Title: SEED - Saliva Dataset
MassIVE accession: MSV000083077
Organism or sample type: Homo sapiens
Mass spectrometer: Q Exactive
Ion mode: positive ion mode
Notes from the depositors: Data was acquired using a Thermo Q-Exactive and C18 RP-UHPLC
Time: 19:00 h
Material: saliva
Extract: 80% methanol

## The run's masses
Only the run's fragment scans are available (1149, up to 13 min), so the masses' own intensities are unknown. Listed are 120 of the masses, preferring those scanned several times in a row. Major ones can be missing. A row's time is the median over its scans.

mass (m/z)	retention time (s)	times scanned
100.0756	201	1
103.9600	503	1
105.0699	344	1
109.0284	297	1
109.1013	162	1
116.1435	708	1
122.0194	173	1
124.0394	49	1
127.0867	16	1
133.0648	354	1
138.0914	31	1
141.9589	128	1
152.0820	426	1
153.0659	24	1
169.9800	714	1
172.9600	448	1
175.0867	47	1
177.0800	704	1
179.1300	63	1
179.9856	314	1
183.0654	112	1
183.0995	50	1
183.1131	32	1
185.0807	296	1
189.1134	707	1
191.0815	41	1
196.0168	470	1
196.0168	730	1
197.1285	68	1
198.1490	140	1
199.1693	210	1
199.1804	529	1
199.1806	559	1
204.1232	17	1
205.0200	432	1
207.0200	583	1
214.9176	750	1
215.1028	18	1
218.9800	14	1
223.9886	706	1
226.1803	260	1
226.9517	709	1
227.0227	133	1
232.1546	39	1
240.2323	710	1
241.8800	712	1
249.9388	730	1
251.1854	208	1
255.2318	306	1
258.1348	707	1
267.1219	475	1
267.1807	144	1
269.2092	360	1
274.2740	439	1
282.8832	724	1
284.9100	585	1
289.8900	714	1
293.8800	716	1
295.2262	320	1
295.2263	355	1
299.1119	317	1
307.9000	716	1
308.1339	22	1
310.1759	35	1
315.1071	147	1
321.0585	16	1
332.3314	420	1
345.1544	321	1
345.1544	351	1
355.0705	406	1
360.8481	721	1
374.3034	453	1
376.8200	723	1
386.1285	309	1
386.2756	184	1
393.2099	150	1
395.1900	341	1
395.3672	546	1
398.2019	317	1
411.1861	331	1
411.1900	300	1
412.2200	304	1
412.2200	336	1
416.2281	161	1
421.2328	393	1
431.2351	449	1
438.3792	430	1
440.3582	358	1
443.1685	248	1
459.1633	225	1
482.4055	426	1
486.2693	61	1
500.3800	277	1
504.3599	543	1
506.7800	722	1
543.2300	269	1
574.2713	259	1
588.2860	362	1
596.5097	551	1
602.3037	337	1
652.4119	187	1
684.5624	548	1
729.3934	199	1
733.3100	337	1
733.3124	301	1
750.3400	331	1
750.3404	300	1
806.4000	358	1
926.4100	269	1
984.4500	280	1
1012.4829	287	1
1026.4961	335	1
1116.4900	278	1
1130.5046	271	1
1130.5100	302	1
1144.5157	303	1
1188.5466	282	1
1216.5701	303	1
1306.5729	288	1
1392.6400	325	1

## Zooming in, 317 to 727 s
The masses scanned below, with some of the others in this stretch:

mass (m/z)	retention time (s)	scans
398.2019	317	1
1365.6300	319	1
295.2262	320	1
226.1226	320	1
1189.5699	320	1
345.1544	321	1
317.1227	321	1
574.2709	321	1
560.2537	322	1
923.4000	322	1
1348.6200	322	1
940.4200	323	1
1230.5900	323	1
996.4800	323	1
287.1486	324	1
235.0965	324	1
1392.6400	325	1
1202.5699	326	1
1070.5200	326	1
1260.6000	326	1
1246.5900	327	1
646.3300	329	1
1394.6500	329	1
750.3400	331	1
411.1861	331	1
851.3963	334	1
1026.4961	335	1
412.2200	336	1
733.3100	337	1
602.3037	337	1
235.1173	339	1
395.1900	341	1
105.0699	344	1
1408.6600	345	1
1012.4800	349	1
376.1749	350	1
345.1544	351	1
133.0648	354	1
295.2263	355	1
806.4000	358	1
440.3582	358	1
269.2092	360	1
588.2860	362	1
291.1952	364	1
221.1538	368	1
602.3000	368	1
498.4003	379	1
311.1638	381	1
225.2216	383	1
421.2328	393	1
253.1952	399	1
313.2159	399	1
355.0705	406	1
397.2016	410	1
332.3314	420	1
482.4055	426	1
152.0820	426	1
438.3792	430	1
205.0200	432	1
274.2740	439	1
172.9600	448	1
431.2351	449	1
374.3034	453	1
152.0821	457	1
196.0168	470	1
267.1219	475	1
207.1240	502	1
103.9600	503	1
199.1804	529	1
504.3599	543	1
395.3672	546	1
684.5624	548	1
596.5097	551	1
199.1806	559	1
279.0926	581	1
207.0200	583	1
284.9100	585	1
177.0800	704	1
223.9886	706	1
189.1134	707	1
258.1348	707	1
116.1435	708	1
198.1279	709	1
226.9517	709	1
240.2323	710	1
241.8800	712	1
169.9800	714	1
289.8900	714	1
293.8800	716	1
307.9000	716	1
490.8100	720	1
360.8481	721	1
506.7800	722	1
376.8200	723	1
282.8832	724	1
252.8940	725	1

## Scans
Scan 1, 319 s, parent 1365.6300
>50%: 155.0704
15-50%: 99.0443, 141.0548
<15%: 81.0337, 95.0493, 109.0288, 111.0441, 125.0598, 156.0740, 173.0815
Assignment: By mass alone: 155.0704 C8H11O3+, 141.0548 C7H9O3+, 109.0288 C6H5O2+, 99.0443 C5H7O2+, 95.0493 C6H7O+, 81.0337 C5H5O+. Formula: undetermined. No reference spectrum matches.

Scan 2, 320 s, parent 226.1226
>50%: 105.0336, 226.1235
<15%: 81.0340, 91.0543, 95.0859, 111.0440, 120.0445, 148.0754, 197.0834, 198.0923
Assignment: C15H16NO+; most likely C15H15NO as [M+H]+. No structure assigned.
Chance of each structure for C15H15NO [M+H]+:
  0.25 [4-(ethylamino)phenyl]-phenylmethanone, CCNc1ccc(C(=O)c2ccccc2)cc1
  0.07 [3-(ethylamino)phenyl]-phenylmethanone, CCNc1cccc(C(=O)c2ccccc2)c1
  0.06 N-ethyl-N-phenylbenzamide, CCN(C(=O)c1ccccc1)c1ccccc1
  0.62 other
Annotated peaks:
  m/z 91.0543 C7H7+ (loss of C8H9NO)
  m/z 105.0336 C7H5O+ (loss of C8H11N)
  m/z 120.0445 C7H6NO+ (loss of C8H10)
  m/z 148.0754 C9H10NO+ (loss of C6H6)
  m/z 197.0834 C13H11NO+•
  m/z 198.0923 C13H12NO+ (loss of C2H4)
  m/z 226.1235 C15H16NO+ precursor

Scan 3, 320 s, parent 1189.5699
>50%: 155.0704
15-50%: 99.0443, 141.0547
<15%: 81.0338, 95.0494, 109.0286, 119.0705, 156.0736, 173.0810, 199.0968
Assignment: Ion formula probably C64H81N6O16+.
Annotated peaks:
  m/z 81.0338 C5H5O+
  m/z 95.0494 C6H7O+
  m/z 99.0443 C5H7O2+
  m/z 109.0286 C6H5O2+
  m/z 119.0705 C5H11O3+
  m/z 141.0547 C7H9O3+
  m/z 155.0704 C8H11O3+
  m/z 173.0810 C8H13O4+
  m/z 199.0968 C10H15O4+

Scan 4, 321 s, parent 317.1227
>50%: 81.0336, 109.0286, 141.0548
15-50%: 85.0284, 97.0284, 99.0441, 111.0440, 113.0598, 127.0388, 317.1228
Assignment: Ion formula probably C14H21O8+.
Annotated peaks:
  m/z 81.0336 C5H5O+
  m/z 85.0284 C4H5O2+
  m/z 97.0284 C5H5O2+
  m/z 99.0441 C5H7O2+
  m/z 109.0286 C6H5O2+
  m/z 111.0440 C6H7O2+
  m/z 113.0598 C6H9O2+
  m/z 127.0388 C6H7O3+ (loss of C8H14O5)
  m/z 141.0548 C7H9O3+ (loss of C7H12O5)
  m/z 317.1228 C14H21O8+ precursor

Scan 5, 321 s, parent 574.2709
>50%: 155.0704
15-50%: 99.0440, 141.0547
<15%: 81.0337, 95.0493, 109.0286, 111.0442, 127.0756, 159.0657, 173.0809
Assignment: C23H44NO15+; most likely C23H40O15 as [M+NH4]+. No structure assigned.
Annotated peaks:
  m/z 81.0337 C5H5O+
  m/z 95.0493 C6H7O+
  m/z 99.0440 C5H7O2+
  m/z 109.0286 C6H5O2+
  m/z 111.0442 C6H7O2+
  m/z 127.0756 C7H11O2+
  m/z 141.0547 C7H9O3+
  m/z 155.0704 C8H11O3+
  m/z 159.0657 C7H11O4+
  m/z 173.0809 C8H13O4+

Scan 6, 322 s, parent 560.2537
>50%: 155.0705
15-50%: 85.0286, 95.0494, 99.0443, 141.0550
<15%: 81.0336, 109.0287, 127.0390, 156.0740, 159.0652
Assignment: C22H42NO15+; most likely C22H38O15 as [M+NH4]+. No structure assigned.
Annotated peaks:
  m/z 81.0336 C5H5O+
  m/z 85.0286 C4H5O2+
  m/z 95.0494 C6H7O+
  m/z 99.0443 C5H7O2+
  m/z 109.0287 C6H5O2+
  m/z 127.0390 C6H7O3+
  m/z 141.0550 C7H9O3+
  m/z 155.0705 C8H11O3+
  m/z 159.0652 C7H11O4+

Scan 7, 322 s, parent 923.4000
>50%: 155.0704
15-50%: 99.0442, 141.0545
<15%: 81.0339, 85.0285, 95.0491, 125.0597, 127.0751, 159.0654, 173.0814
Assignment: By mass alone: 99.0442 C5H7O2+, 85.0285 C4H5O2+, 81.0339 C5H5O+. Formula: undetermined. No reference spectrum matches.

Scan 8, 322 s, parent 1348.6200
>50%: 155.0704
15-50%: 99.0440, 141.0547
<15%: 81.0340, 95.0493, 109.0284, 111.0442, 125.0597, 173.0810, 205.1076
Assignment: By mass alone: 155.0704 C8H11O3+, 111.0442 C6H7O2+, 95.0493 C6H7O+, 81.0340 C5H5O+. Formula: undetermined. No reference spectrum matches.

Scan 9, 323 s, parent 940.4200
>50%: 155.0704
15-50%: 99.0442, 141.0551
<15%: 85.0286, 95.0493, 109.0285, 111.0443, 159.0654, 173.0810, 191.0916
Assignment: By mass alone: 141.0551 C7H9O3+, 111.0443 C6H7O2+, 109.0285 C6H5O2+, 99.0442 C5H7O2+, 95.0493 C6H7O+, 85.0286 C4H5O2+. Formula: undetermined. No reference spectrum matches.

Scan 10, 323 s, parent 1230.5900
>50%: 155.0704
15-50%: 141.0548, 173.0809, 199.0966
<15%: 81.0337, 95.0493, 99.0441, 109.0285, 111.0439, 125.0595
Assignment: Ion formula probably C59H92NO26+.
Annotated peaks:
  m/z 81.0337 C5H5O+
  m/z 95.0493 C6H7O+
  m/z 99.0441 C5H7O2+
  m/z 109.0285 C6H5O2+
  m/z 111.0439 C6H7O2+
  m/z 125.0595 C7H9O2+
  m/z 141.0548 C7H9O3+
  m/z 155.0704 C8H11O3+
  m/z 173.0809 C8H13O4+
  m/z 199.0966 C10H15O4+

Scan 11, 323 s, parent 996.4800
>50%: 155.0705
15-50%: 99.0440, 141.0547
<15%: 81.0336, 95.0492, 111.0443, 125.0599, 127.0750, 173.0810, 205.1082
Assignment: By mass alone: 155.0705 C8H11O3+, 125.0599 C7H9O2+, 81.0336 C5H5O+. Formula: undetermined. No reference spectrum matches.

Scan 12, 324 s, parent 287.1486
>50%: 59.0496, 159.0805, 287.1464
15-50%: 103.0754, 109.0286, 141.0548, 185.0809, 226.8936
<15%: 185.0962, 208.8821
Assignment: Ranked ion formulas (unconfirmed): C14H23O6+, score 0.68. If right, neutral C14H22O6, [M+H]+. Assuming C14H23O6+: assigned product ions: 185.0962 C13H13O+, 185.0809 C9H13O4+, 159.0805 C11H11O+, 141.0548 C7H9O3+, 109.0286 C6H5O2+, 103.0754 C5H11O2+, 59.0496 C3H7O+. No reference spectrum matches.

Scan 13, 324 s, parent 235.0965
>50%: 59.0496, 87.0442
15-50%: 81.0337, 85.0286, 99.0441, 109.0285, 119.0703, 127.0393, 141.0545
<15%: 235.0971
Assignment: Composition C13H15O4+; not identified further.
Annotated peaks:
  m/z 59.0496 C3H7O+ (loss of C10H8O3)
  m/z 81.0337 C5H5O+ (loss of C8H10O3)
  m/z 85.0286 C4H5O2+ (loss of C9H10O2)
  m/z 87.0442 C4H7O2+ (loss of C9H8O2)
  m/z 99.0441 C5H7O2+ (loss of C8H8O2)
  m/z 109.0285 C6H5O2+ (loss of C7H10O2)
  m/z 119.0703 C5H11O3+ (loss of C8H4O)
  m/z 127.0393 C6H7O3+ (loss of C7H8O)
  m/z 141.0545 C7H9O3+ (loss of C6H6O)
  m/z 235.0971 C13H15O4+ precursor

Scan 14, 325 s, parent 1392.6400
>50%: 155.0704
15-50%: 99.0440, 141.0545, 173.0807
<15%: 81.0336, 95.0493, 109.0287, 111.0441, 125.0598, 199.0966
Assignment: By mass alone: 155.0704 C8H11O3+, 125.0598 C7H9O2+, 109.0287 C6H5O2+, 95.0493 C6H7O+, 81.0336 C5H5O+. Formula: undetermined. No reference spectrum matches.

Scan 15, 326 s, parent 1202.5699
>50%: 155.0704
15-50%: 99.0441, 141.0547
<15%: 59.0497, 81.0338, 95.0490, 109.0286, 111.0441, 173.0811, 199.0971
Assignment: By mass alone: 109.0286 C6H5O2+, 99.0441 C5H7O2+, 81.0338 C5H5O+, 59.0497 C3H7O+. Formula: undetermined. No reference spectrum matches.

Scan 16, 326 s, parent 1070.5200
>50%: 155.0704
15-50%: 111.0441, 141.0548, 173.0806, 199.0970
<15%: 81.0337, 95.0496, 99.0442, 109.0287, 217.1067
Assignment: By mass alone: 155.0704 C8H11O3+, 141.0548 C7H9O3+, 109.0287 C6H5O2+, 99.0442 C5H7O2+, 95.0496 C6H7O+, 81.0337 C5H5O+. Formula: undetermined. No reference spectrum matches.

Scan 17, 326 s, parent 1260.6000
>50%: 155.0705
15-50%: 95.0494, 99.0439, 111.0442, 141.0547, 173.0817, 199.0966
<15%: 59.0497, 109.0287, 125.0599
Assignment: By mass alone: 155.0705 C8H11O3+, 125.0599 C7H9O2+, 111.0442 C6H7O2+, 109.0287 C6H5O2+, 95.0494 C6H7O+, 59.0497 C3H7O+. Formula: undetermined. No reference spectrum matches.

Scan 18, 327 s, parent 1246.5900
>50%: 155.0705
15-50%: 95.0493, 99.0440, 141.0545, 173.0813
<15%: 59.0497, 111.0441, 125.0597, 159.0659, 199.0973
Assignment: By mass alone: 155.0705 C8H11O3+, 95.0493 C6H7O+, 59.0497 C3H7O+. Formula: undetermined. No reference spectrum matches.

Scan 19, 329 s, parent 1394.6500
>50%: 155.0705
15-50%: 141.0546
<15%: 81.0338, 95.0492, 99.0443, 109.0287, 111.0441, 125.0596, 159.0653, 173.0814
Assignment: By mass alone: 155.0705 C8H11O3+, 109.0287 C6H5O2+, 99.0443 C5H7O2+, 95.0492 C6H7O+, 81.0338 C5H5O+. Formula: undetermined. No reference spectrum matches.

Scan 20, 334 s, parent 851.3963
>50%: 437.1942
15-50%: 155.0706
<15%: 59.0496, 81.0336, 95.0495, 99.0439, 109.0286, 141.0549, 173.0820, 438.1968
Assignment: Composition C48H60NaO12+; not identified further. Likely class: Steroids and steroid derivatives.
Annotated peaks:
  m/z 59.0496 C3H7O+
  m/z 81.0336 C5H5O+
  m/z 99.0439 C5H7O2+
  m/z 155.0706 C8H11O3+
  m/z 173.0820 C8H13O4+

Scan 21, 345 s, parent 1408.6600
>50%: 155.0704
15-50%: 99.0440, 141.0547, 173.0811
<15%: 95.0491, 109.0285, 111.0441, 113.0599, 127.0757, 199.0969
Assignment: By mass alone: 127.0757 C7H11O2+, 113.0599 C6H9O2+, 109.0285 C6H5O2+. Formula: undetermined. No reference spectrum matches.

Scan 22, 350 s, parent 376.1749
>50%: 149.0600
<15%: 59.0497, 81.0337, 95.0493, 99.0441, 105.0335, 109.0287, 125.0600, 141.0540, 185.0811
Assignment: Ion formula probably C20H26NO6+.
Chance of each structure for C20H22O6 [M+NH4]+:
  0.25 Triethylene glycol dibenzoate, O=C(OCCOCCOCCOC(=O)c1ccccc1)c1ccccc1
  0.75 other
Annotated peaks:
  m/z 59.0497 C3H7O+
  m/z 81.0337 C5H5O+
  m/z 95.0493 C6H7O+
  m/z 99.0441 C5H7O2+
  m/z 105.0335 C7H5O+
  m/z 109.0287 C6H5O2+
  m/z 125.0600 C7H9O2+
  m/z 141.0540 C7H9O3+
  m/z 149.0600 C9H9O2+
  m/z 185.0811 C9H13O4+ (loss of C11H13NO2)

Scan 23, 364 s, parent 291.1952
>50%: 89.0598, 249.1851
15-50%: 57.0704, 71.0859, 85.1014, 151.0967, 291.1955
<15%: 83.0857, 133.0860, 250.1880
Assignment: Composition C18H27O3+; not identified further.
Annotated peaks:
  m/z 57.0704 C4H9+
  m/z 71.0859 C5H11+
  m/z 85.1014 C6H13+
  m/z 249.1851 C16H25O2+ (loss of C2H2O)
  m/z 291.1955 C18H27O3+ precursor

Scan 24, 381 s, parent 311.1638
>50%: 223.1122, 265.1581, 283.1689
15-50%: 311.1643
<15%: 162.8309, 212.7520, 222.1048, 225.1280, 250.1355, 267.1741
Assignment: Composition C20H23O3+; not identified further.
Annotated peaks:
  m/z 222.1048 C16H14O+•
  m/z 223.1122 C16H15O+ (loss of C4H8O2)
  m/z 225.1280 C16H17O+ (loss of C4H6O2)
  m/z 265.1581 C19H21O+ (loss of CH2O2)
  m/z 267.1741 C19H23O+ (loss of CO2)
  m/z 283.1689 C19H23O2+ (loss of CO)
  m/z 311.1643 C20H23O3+ precursor

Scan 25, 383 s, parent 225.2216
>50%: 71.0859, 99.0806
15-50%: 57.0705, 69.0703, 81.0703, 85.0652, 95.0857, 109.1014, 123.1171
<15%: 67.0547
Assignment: Composition C15H29O+; not identified further.
Annotated peaks:
  m/z 57.0705 C4H9+ (loss of C11H20O)
  m/z 67.0547 C5H7+ (loss of C10H22O)
  m/z 69.0703 C5H9+ (loss of C10H20O)
  m/z 71.0859 C5H11+ (loss of C10H18O)
  m/z 81.0703 C6H9+ (loss of C9H20O)
  m/z 85.0652 C5H9O+ (loss of C10H20)
  m/z 95.0857 C7H11+ (loss of C8H18O)
  m/z 99.0806 C6H11O+ (loss of C9H18)
  m/z 109.1014 C8H13+ (loss of C7H16O)
  m/z 123.1171 C9H15+ (loss of C6H14O)

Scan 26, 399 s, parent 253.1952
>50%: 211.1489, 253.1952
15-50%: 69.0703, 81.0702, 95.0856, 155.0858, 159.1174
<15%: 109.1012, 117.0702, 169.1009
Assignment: Composition C19H25+; not identified further.
Annotated peaks:
  m/z 69.0703 C5H9+ (loss of C14H16)
  m/z 81.0702 C6H9+ (loss of C13H16)
  m/z 95.0856 C7H11+ (loss of C12H14)
  m/z 109.1012 C8H13+ (loss of C11H12)
  m/z 117.0702 C9H9+ (loss of C10H16)
  m/z 155.0858 C12H11+ (loss of C7H14)
  m/z 159.1174 C12H15+ (loss of C7H10)
  m/z 169.1009 C13H13+ (loss of C6H12)
  m/z 211.1489 C16H19+ (loss of C3H6)
  m/z 253.1952 C19H25+ precursor

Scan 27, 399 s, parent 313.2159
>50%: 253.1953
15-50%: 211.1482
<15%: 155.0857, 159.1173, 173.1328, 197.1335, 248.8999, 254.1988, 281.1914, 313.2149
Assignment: Composition C21H29O2+; not identified further. Likely class: Prenol lipids.
Annotated peaks:
  m/z 155.0857 C12H11+ (loss of C9H18O2)
  m/z 159.1173 C12H15+ (loss of C9H14O2)
  m/z 173.1328 C13H17+ (loss of C8H12O2)
  m/z 197.1335 C15H17+ (loss of C6H12O2)
  m/z 211.1482 C16H19+ (loss of C5H10O2)
  m/z 253.1953 C19H25+ (loss of C2H4O2)
  m/z 313.2149 C21H29O2+ precursor

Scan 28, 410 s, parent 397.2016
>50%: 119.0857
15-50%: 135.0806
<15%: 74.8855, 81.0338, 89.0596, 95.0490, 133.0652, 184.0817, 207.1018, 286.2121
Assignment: Ion formula probably C24H29O5+.
Chance of each structure:
  0.07 Dimethyldibenzylidene sorbitol, Cc1ccc(C2OC3COC(c4ccc(C)c(C)c4)OC3C(C(O)CO)O2)cc1C as [M+H-H2O]+
  0.04 Cc1ccc(C2OC(C=CO)C3OC(c4ccc(C)c(C)c4)OCC3O2)cc1C as [M+H]+ (in silico)
  0.03 CCc1ccc(C2OCC3OC4COC(c5ccc(CC)cc5)OC4C3O2)cc1 as [M+H]+ (in silico)
  0.86 other
Annotated peaks:
  m/z 81.0338 C5H5O+
  m/z 95.0490 C6H7O+
  m/z 119.0857 C9H11+
  m/z 133.0652 C9H9O+
  m/z 135.0806 C9H11O+
  m/z 207.1018 C12H15O3+ (loss of C12H14O2)

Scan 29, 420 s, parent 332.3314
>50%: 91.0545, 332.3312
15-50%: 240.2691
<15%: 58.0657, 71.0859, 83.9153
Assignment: Composition C23H42N+; not identified further. Likely class: Benzene and substituted derivatives.
Annotated peaks:
  m/z 58.0657 C3H8N+
  m/z 71.0859 C5H11+
  m/z 91.0545 C7H7+
  m/z 240.2691 C16H34N+ (loss of C7H8)
  m/z 332.3312 C23H42N+ precursor

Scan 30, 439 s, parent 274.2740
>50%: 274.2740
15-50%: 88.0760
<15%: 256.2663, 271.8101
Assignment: Composition C16H36NO2+; not identified further.
Annotated peaks:
  m/z 88.0760 C4H10NO+ (loss of C12H26O)
  m/z 274.2740 C16H36NO2+ precursor

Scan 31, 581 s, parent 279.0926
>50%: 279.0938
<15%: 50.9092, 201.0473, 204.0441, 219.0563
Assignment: Ion formula probably C18H16OP+.

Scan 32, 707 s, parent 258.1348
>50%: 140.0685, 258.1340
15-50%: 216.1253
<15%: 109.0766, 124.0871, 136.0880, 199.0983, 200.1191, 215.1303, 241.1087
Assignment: Precursor loses NH3 to 241.1087, C2H2O to 216.1253. By mass alone: 124.0871 C6H10N3+, 109.0766 C6H9N2+. Formula: undetermined. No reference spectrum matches.

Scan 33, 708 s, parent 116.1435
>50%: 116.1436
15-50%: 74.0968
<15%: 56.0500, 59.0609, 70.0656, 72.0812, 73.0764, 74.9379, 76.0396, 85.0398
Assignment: C7H18N+; most likely C7H17N as [M+H]+. No structure assigned.
Chance of each structure for C7H17N [M+H]+:
  0.10 N-methyl-N-propan-2-ylpropan-2-amine, CC(C)N(C)C(C)C
  0.90 other
Annotated peaks:
  m/z 74.0968 C4H12N+ (loss of C3H6)
  m/z 116.1436 C7H18N+ precursor

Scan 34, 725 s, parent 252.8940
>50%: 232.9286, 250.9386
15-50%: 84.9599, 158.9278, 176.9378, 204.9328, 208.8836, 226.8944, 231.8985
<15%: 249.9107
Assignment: Likely inorganic or metal-containing ion.

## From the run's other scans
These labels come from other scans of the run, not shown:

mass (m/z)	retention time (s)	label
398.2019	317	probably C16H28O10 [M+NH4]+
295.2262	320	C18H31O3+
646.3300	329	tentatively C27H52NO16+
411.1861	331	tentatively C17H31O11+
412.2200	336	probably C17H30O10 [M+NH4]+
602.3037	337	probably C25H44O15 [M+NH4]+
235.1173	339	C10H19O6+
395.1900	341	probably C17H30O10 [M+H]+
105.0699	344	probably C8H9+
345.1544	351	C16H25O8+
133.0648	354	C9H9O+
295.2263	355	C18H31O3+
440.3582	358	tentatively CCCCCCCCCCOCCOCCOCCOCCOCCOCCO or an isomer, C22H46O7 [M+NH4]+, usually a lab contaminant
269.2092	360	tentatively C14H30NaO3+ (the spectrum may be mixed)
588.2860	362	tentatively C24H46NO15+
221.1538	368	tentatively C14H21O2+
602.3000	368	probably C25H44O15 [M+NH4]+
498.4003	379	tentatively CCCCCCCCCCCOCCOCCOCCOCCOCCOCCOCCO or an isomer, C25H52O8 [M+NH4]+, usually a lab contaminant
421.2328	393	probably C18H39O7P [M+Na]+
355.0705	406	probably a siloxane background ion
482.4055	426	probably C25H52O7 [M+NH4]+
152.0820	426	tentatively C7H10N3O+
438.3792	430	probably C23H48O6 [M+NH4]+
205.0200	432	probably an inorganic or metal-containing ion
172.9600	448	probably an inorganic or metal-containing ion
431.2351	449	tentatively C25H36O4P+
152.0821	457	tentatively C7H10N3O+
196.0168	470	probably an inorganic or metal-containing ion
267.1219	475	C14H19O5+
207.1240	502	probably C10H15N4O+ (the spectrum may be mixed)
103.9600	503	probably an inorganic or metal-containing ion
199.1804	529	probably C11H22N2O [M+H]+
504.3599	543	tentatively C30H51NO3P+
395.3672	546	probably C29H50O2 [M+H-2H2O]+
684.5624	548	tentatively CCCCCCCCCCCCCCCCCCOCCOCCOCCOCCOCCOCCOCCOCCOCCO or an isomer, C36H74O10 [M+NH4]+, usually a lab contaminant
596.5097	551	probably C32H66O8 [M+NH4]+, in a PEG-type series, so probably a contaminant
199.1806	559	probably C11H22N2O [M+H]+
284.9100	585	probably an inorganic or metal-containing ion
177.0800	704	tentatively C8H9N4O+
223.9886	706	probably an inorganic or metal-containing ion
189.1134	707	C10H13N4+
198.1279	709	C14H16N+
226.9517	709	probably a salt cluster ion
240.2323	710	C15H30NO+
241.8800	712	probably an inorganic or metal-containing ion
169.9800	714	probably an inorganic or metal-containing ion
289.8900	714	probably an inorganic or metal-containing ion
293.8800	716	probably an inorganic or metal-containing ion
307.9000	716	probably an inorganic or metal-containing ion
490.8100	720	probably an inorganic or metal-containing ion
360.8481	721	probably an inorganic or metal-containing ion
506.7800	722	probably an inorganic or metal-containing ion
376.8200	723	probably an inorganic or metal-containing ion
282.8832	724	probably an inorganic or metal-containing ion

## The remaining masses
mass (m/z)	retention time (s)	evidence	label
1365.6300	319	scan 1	unknown
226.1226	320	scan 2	probably C15H15NO [M+H]+
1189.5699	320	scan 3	tentatively C64H81N6O16+
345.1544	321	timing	probably [M+H-2H2O]+ of the molecule that gives 398.2019 (C16H28O10)
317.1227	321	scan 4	tentatively C14H21O8+
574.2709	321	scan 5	probably C23H40O15 [M+NH4]+
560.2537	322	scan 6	probably C22H38O15 [M+NH4]+
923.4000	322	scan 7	unknown
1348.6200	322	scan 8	unknown
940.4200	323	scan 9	unknown
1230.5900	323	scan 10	tentatively C59H92NO26+
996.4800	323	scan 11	unknown
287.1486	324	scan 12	unknown
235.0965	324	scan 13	C13H15O4+
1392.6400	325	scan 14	unknown
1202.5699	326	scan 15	unknown
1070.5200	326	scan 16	unknown
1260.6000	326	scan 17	unknown
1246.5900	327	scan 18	unknown
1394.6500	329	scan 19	unknown
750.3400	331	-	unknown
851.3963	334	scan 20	C48H60NaO12+
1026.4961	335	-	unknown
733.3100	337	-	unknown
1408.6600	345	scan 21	unknown
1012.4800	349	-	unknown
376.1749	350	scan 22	tentatively C20H26NO6+
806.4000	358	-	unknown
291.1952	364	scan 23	C18H27O3+
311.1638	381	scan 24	C20H23O3+
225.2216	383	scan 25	C15H29O+
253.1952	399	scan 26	C19H25+
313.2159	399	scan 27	C21H29O2+
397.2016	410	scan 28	tentatively C24H29O5+
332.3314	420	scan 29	C23H42N+
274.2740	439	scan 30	C16H36NO2+
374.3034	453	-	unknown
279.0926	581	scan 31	tentatively C18H16OP+
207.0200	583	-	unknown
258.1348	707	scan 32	unknown
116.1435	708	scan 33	probably C7H17N [M+H]+
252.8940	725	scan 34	probably an inorganic or metal-containing ion

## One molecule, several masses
- At 317 s, 2 masses probably come from one molecule, C16H28O10: 398.2019 [M+NH4]+ and 345.1544 [M+H-2H2O]+.